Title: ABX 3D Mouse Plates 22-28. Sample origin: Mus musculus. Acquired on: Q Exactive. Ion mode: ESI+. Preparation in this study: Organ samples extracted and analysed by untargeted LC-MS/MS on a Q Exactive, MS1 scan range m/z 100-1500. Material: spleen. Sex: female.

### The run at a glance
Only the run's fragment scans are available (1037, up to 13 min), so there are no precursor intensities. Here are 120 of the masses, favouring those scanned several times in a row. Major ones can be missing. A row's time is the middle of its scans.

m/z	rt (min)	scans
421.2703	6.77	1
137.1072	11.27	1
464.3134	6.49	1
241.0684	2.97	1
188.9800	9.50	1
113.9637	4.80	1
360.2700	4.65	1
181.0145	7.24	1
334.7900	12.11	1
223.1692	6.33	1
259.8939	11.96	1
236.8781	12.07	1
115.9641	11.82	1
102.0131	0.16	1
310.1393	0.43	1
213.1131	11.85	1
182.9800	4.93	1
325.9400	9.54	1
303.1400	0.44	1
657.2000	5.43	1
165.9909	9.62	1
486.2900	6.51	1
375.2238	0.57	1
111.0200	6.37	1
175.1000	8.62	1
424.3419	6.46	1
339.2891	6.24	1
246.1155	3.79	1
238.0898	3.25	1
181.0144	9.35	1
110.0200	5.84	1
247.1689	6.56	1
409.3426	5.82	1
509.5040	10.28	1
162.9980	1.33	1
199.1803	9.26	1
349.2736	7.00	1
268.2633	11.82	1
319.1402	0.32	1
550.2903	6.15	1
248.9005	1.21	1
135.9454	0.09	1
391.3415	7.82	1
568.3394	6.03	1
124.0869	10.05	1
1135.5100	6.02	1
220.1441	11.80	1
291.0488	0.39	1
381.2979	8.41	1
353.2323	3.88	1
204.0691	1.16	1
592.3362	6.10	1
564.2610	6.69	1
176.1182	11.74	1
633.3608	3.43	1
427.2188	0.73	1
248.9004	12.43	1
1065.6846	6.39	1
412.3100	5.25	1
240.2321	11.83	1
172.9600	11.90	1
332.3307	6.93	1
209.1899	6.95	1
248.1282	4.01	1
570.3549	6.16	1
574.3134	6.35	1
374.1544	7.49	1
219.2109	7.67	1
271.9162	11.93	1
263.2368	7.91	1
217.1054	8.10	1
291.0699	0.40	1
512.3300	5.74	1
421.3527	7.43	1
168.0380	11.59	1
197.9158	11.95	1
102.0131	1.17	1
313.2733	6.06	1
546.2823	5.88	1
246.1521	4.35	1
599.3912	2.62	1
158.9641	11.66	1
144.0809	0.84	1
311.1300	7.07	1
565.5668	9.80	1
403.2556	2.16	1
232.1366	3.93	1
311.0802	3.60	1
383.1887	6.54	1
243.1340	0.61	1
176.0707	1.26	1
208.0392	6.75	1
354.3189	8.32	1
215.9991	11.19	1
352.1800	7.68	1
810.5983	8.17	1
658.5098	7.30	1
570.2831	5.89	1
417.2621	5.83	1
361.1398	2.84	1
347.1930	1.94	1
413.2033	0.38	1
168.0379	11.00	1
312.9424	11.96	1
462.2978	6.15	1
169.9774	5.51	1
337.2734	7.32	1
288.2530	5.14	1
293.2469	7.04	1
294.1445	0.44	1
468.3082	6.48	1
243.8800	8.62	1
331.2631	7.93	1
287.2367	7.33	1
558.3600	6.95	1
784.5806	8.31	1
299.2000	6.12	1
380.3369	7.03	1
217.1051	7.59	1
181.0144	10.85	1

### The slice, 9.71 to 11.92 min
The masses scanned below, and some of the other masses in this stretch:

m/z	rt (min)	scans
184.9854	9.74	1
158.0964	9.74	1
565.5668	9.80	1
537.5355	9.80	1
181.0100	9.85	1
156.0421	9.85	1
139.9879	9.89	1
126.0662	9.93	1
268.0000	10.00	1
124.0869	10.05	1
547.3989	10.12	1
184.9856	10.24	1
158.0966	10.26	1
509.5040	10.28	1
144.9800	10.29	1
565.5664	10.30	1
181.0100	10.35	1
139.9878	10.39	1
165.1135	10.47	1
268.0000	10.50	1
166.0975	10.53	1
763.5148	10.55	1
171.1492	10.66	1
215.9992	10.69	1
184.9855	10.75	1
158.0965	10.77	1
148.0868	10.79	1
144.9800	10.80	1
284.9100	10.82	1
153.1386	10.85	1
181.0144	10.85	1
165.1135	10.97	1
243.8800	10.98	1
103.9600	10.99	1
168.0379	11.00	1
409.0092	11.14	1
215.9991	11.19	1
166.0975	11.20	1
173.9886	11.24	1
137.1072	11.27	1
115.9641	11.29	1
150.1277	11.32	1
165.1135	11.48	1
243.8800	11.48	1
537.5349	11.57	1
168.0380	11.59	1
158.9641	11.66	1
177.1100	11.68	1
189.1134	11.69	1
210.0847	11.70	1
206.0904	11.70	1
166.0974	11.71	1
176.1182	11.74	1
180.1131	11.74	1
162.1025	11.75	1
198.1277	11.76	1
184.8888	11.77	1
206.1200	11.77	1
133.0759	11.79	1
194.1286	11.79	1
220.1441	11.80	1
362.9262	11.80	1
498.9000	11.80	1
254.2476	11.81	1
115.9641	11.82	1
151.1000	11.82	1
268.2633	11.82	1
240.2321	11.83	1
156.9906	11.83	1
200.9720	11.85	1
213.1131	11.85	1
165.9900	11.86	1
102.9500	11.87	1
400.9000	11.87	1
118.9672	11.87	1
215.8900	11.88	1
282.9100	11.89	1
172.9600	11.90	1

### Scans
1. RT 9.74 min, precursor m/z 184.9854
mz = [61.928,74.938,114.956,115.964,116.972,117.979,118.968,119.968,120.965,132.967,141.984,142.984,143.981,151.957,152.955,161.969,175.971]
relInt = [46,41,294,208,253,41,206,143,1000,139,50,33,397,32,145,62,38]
Reads as inorganic or metal-containing ion.

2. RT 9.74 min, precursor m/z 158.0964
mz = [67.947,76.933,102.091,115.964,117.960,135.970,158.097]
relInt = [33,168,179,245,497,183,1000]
Reads as inorganic or metal-containing ion.

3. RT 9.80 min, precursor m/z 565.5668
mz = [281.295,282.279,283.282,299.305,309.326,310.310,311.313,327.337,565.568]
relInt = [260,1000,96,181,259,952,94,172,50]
Likely N-[2-(hexadecanoylamino)ethyl]octadecanamide, CCCCCCCCCCCCCCCCCC(=O)NCCNC(=O)CCCCCCCCCCCCCCC or a close isomer (C36H72N2O2, [M+H]+).
Peaks: 281.295 C18H37N2+ | 282.279 C18H36NO+ | 299.305 C18H39N2O+ | 309.326 C20H41N2+ | 310.310 C20H40NO+ | 327.337 C20H43N2O+ | 565.568 C36H73N2O2+ (precursor)

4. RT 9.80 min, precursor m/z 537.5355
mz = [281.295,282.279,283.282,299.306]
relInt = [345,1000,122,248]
[M+H]+ of C34H68N2O2; a weak lead is N-[2-(hexadecanoylamino)ethyl]hexadecanamide, CCCCCCCCCCCCCCCC(=O)NCCNC(=O)CCCCCCCCCCCCCCC or something close to it. Class: Fatty Acyls.
Peaks: 281.295 C18H37N2+ | 282.279 C18H36NO+ | 299.306 C18H39N2O+

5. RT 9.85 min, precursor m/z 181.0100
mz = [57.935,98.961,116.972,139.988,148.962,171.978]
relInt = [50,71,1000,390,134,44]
Reads as inorganic or metal-containing ion.

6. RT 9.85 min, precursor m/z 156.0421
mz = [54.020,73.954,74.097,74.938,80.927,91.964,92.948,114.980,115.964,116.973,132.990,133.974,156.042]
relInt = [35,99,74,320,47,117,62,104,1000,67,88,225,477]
Reads as inorganic or metal-containing ion.

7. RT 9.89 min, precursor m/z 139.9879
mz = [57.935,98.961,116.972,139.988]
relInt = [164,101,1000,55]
Reads as inorganic or metal-containing ion.

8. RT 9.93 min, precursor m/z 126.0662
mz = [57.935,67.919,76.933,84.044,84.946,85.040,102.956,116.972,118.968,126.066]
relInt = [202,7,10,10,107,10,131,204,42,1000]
Tentative composition C5H8N3O+.

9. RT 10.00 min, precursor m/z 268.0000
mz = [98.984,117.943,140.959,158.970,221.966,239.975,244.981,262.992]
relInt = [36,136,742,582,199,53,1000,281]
Reads as inorganic or metal-containing ion.

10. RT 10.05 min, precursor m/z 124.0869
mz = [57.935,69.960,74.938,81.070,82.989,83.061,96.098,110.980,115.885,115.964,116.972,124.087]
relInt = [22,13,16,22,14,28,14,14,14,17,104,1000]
Likely formula C6H9N3 ([M+H]+, ion C6H10N3+).

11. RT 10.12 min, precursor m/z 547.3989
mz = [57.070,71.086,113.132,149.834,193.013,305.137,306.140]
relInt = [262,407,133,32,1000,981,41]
Likely formula C33H54O6 ([M+H]+, ion C33H55O6+).
Peaks: 57.070 C4H9+ | 71.086 C5H11+ | 113.132 C8H17+ | 193.013 C9H5O5+

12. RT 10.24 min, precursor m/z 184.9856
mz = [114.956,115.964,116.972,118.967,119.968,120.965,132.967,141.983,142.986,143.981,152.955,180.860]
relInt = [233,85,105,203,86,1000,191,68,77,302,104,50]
Reads as inorganic or metal-containing ion.

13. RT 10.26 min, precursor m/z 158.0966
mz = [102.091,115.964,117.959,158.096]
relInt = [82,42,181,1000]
Reads as inorganic or metal-containing ion. This scan alone may not settle the call.

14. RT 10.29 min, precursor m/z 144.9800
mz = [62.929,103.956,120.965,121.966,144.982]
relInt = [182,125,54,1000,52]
Reads as inorganic or metal-containing ion.

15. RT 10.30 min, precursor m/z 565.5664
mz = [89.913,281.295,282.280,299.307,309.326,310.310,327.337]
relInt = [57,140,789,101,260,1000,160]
Likely N-[2-(hexadecanoylamino)ethyl]octadecanamide, CCCCCCCCCCCCCCCCCC(=O)NCCNC(=O)CCCCCCCCCCCCCCC or a close isomer (C36H72N2O2, [M+H]+). Class: Fatty Acyls.
Peaks: 281.295 C18H37N2+ | 282.280 C18H36NO+ | 309.326 C20H41N2+ | 310.310 C20H40NO+ | 327.337 C20H43N2O+

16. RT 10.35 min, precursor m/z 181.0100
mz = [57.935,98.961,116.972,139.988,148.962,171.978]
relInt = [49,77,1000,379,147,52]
Reads as inorganic or metal-containing ion.

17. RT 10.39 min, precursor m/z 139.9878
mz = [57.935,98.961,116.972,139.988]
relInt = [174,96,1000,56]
Reads as inorganic or metal-containing ion.

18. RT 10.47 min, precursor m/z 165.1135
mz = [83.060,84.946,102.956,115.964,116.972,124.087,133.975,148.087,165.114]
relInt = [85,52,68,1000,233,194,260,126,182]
Tentative composition C8H13N4+. This scan alone may not settle the call. Much of the strong signal is not assigned to this ion.

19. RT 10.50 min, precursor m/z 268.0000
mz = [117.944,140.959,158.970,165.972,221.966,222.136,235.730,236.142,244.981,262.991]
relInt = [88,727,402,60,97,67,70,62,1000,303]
Reads as inorganic or metal-containing ion.

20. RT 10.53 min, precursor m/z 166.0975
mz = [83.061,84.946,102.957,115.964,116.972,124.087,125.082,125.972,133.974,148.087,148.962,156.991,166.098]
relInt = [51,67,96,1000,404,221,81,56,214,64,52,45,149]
Composition C8H12N3O+; not identified further. This scan alone may not settle the call. Much of the strong signal is not assigned to this ion.

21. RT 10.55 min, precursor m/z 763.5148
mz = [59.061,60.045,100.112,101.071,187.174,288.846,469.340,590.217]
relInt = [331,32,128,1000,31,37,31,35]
By mass alone: 101.071 C4H9N2O+, 100.112 C6H14N+, 59.061 C2H7N2+.

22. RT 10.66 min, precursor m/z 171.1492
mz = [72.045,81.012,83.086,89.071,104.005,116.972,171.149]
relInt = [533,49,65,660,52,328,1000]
Tentatively 3-Cyclohexyl-1,1-dimethylurea, CN(C)C(=O)NC1CCCCC1 (C9H18N2O, [M+H]+).
Peaks: 72.045 C3H6NO+ (loss of C6H13N) | 83.086 C6H11+ (loss of C3H8N2O) | 89.071 C3H9N2O+ (loss of C6H10) | 171.149 C9H19N2O+ (precursor)
Possible structures for C9H18N2O [M+H]+ (probability): 3-Cyclohexyl-1,1-dimethylurea, CN(C)C(=O)NC1CCCCC1 (57%) | none of these (43%)

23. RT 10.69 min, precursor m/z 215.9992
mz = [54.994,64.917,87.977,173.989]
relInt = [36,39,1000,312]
Reads as inorganic or metal-containing ion.

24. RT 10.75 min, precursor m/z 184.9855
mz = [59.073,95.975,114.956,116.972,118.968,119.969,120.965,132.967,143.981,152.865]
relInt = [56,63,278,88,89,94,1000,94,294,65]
Reads as inorganic or metal-containing ion.

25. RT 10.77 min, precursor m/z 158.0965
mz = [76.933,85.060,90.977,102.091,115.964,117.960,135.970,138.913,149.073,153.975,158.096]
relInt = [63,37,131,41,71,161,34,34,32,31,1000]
Reads as inorganic or metal-containing ion.

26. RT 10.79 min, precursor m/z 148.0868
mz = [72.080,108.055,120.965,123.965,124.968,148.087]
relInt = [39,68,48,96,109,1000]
Tentative composition C8H10N3+. This scan alone may not settle the call.

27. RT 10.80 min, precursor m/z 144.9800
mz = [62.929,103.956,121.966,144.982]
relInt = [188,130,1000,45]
Reads as inorganic or metal-containing ion. This scan alone may not settle the call.

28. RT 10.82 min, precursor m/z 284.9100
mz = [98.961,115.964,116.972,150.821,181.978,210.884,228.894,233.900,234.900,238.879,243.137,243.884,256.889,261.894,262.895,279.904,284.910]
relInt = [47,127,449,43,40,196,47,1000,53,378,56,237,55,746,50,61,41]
Reads as inorganic or metal-containing ion.

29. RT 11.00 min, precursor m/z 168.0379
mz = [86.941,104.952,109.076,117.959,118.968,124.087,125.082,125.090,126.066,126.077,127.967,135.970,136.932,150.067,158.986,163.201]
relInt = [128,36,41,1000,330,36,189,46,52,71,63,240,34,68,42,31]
Unassigned.

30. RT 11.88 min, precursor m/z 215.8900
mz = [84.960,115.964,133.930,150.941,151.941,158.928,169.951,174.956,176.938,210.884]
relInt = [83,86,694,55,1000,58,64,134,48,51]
Reads as inorganic or metal-containing ion.

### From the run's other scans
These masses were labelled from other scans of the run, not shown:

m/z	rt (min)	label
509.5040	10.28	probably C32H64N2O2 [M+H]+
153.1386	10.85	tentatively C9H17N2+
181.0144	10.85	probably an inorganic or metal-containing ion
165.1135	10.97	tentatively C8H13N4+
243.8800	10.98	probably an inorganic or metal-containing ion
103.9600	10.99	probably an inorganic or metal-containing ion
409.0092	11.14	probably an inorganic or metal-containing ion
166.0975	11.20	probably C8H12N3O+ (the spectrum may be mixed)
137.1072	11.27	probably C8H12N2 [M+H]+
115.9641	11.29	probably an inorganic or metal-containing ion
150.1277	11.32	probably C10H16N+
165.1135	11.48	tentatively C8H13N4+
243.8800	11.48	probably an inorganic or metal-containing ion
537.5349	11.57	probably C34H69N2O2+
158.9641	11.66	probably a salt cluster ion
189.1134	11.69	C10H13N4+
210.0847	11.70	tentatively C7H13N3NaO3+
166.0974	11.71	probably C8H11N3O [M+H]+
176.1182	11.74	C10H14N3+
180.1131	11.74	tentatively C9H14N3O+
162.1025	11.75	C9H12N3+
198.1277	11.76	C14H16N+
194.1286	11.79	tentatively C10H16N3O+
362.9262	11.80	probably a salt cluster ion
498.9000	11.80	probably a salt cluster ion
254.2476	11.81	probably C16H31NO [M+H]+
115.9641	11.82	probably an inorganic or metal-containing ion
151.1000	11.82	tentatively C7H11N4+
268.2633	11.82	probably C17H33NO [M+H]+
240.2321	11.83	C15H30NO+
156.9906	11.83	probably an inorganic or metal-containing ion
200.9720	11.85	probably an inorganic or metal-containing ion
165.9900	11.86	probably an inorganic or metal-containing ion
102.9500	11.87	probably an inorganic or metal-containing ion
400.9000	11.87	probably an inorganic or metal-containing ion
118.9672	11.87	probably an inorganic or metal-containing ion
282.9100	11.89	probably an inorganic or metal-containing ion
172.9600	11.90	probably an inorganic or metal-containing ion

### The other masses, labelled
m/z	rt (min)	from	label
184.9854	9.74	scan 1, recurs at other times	probably an inorganic or metal-containing ion (perhaps background, or a peak's tail)
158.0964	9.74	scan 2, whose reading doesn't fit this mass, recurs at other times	unassigned (perhaps background, or a peak's tail)
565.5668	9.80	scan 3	likely N-[2-(hexadecanoylamino)ethyl]octadecanamide or an isomer, C36H72N2O2 [M+H]+, usually a lab contaminant
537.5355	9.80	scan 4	tentatively N-[2-(hexadecanoylamino)ethyl]hexadecanamide or an isomer, C34H68N2O2 [M+H]+, usually a lab contaminant
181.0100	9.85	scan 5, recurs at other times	probably an inorganic or metal-containing ion (perhaps background, or a peak's tail)
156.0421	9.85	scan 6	probably an inorganic or metal-containing ion
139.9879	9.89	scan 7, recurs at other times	probably an inorganic or metal-containing ion (perhaps background, or a peak's tail)
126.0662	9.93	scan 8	tentatively C5H8N3O+
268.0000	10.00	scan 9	probably an inorganic or metal-containing ion
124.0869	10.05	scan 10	probably C6H9N3 [M+H]+
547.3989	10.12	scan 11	probably C33H54O6 [M+H]+
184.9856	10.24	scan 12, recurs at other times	probably an inorganic or metal-containing ion (perhaps background, or a peak's tail)
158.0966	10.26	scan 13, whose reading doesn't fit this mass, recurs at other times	unassigned (perhaps background, or a peak's tail)
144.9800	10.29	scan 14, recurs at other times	probably an inorganic or metal-containing ion (perhaps background, or a peak's tail)
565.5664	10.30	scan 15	likely N-[2-(hexadecanoylamino)ethyl]octadecanamide or an isomer, C36H72N2O2 [M+H]+, usually a lab contaminant
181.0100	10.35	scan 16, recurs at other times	probably an inorganic or metal-containing ion (perhaps background, or a peak's tail)
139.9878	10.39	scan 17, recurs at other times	probably an inorganic or metal-containing ion (perhaps background, or a peak's tail)
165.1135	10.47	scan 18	tentatively C8H13N4+ (the spectrum may be mixed)
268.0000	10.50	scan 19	probably an inorganic or metal-containing ion
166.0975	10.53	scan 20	probably C8H12N3O+ (the spectrum may be mixed)
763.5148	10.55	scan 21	unassigned
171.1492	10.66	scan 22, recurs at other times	tentatively 3-Cyclohexyl-1,1-dimethylurea, C9H18N2O [M+H]+ (perhaps background, or a peak's tail)
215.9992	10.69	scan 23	probably an inorganic or metal-containing ion
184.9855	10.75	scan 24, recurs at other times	probably an inorganic or metal-containing ion (perhaps background, or a peak's tail)
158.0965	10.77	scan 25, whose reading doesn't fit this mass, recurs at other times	unassigned (perhaps background, or a peak's tail)
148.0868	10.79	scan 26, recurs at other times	tentatively C8H10N3+ (perhaps background, or a peak's tail)
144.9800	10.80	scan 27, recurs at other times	probably an inorganic or metal-containing ion (perhaps background, or a peak's tail)
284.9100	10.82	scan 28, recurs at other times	probably an inorganic or metal-containing ion (perhaps background, or a peak's tail)
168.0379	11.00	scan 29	unassigned
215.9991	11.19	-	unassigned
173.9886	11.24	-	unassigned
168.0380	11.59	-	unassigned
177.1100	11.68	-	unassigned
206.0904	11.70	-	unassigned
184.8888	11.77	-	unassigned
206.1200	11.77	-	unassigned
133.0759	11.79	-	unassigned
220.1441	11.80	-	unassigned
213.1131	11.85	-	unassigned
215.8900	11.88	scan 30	probably an inorganic or metal-containing ion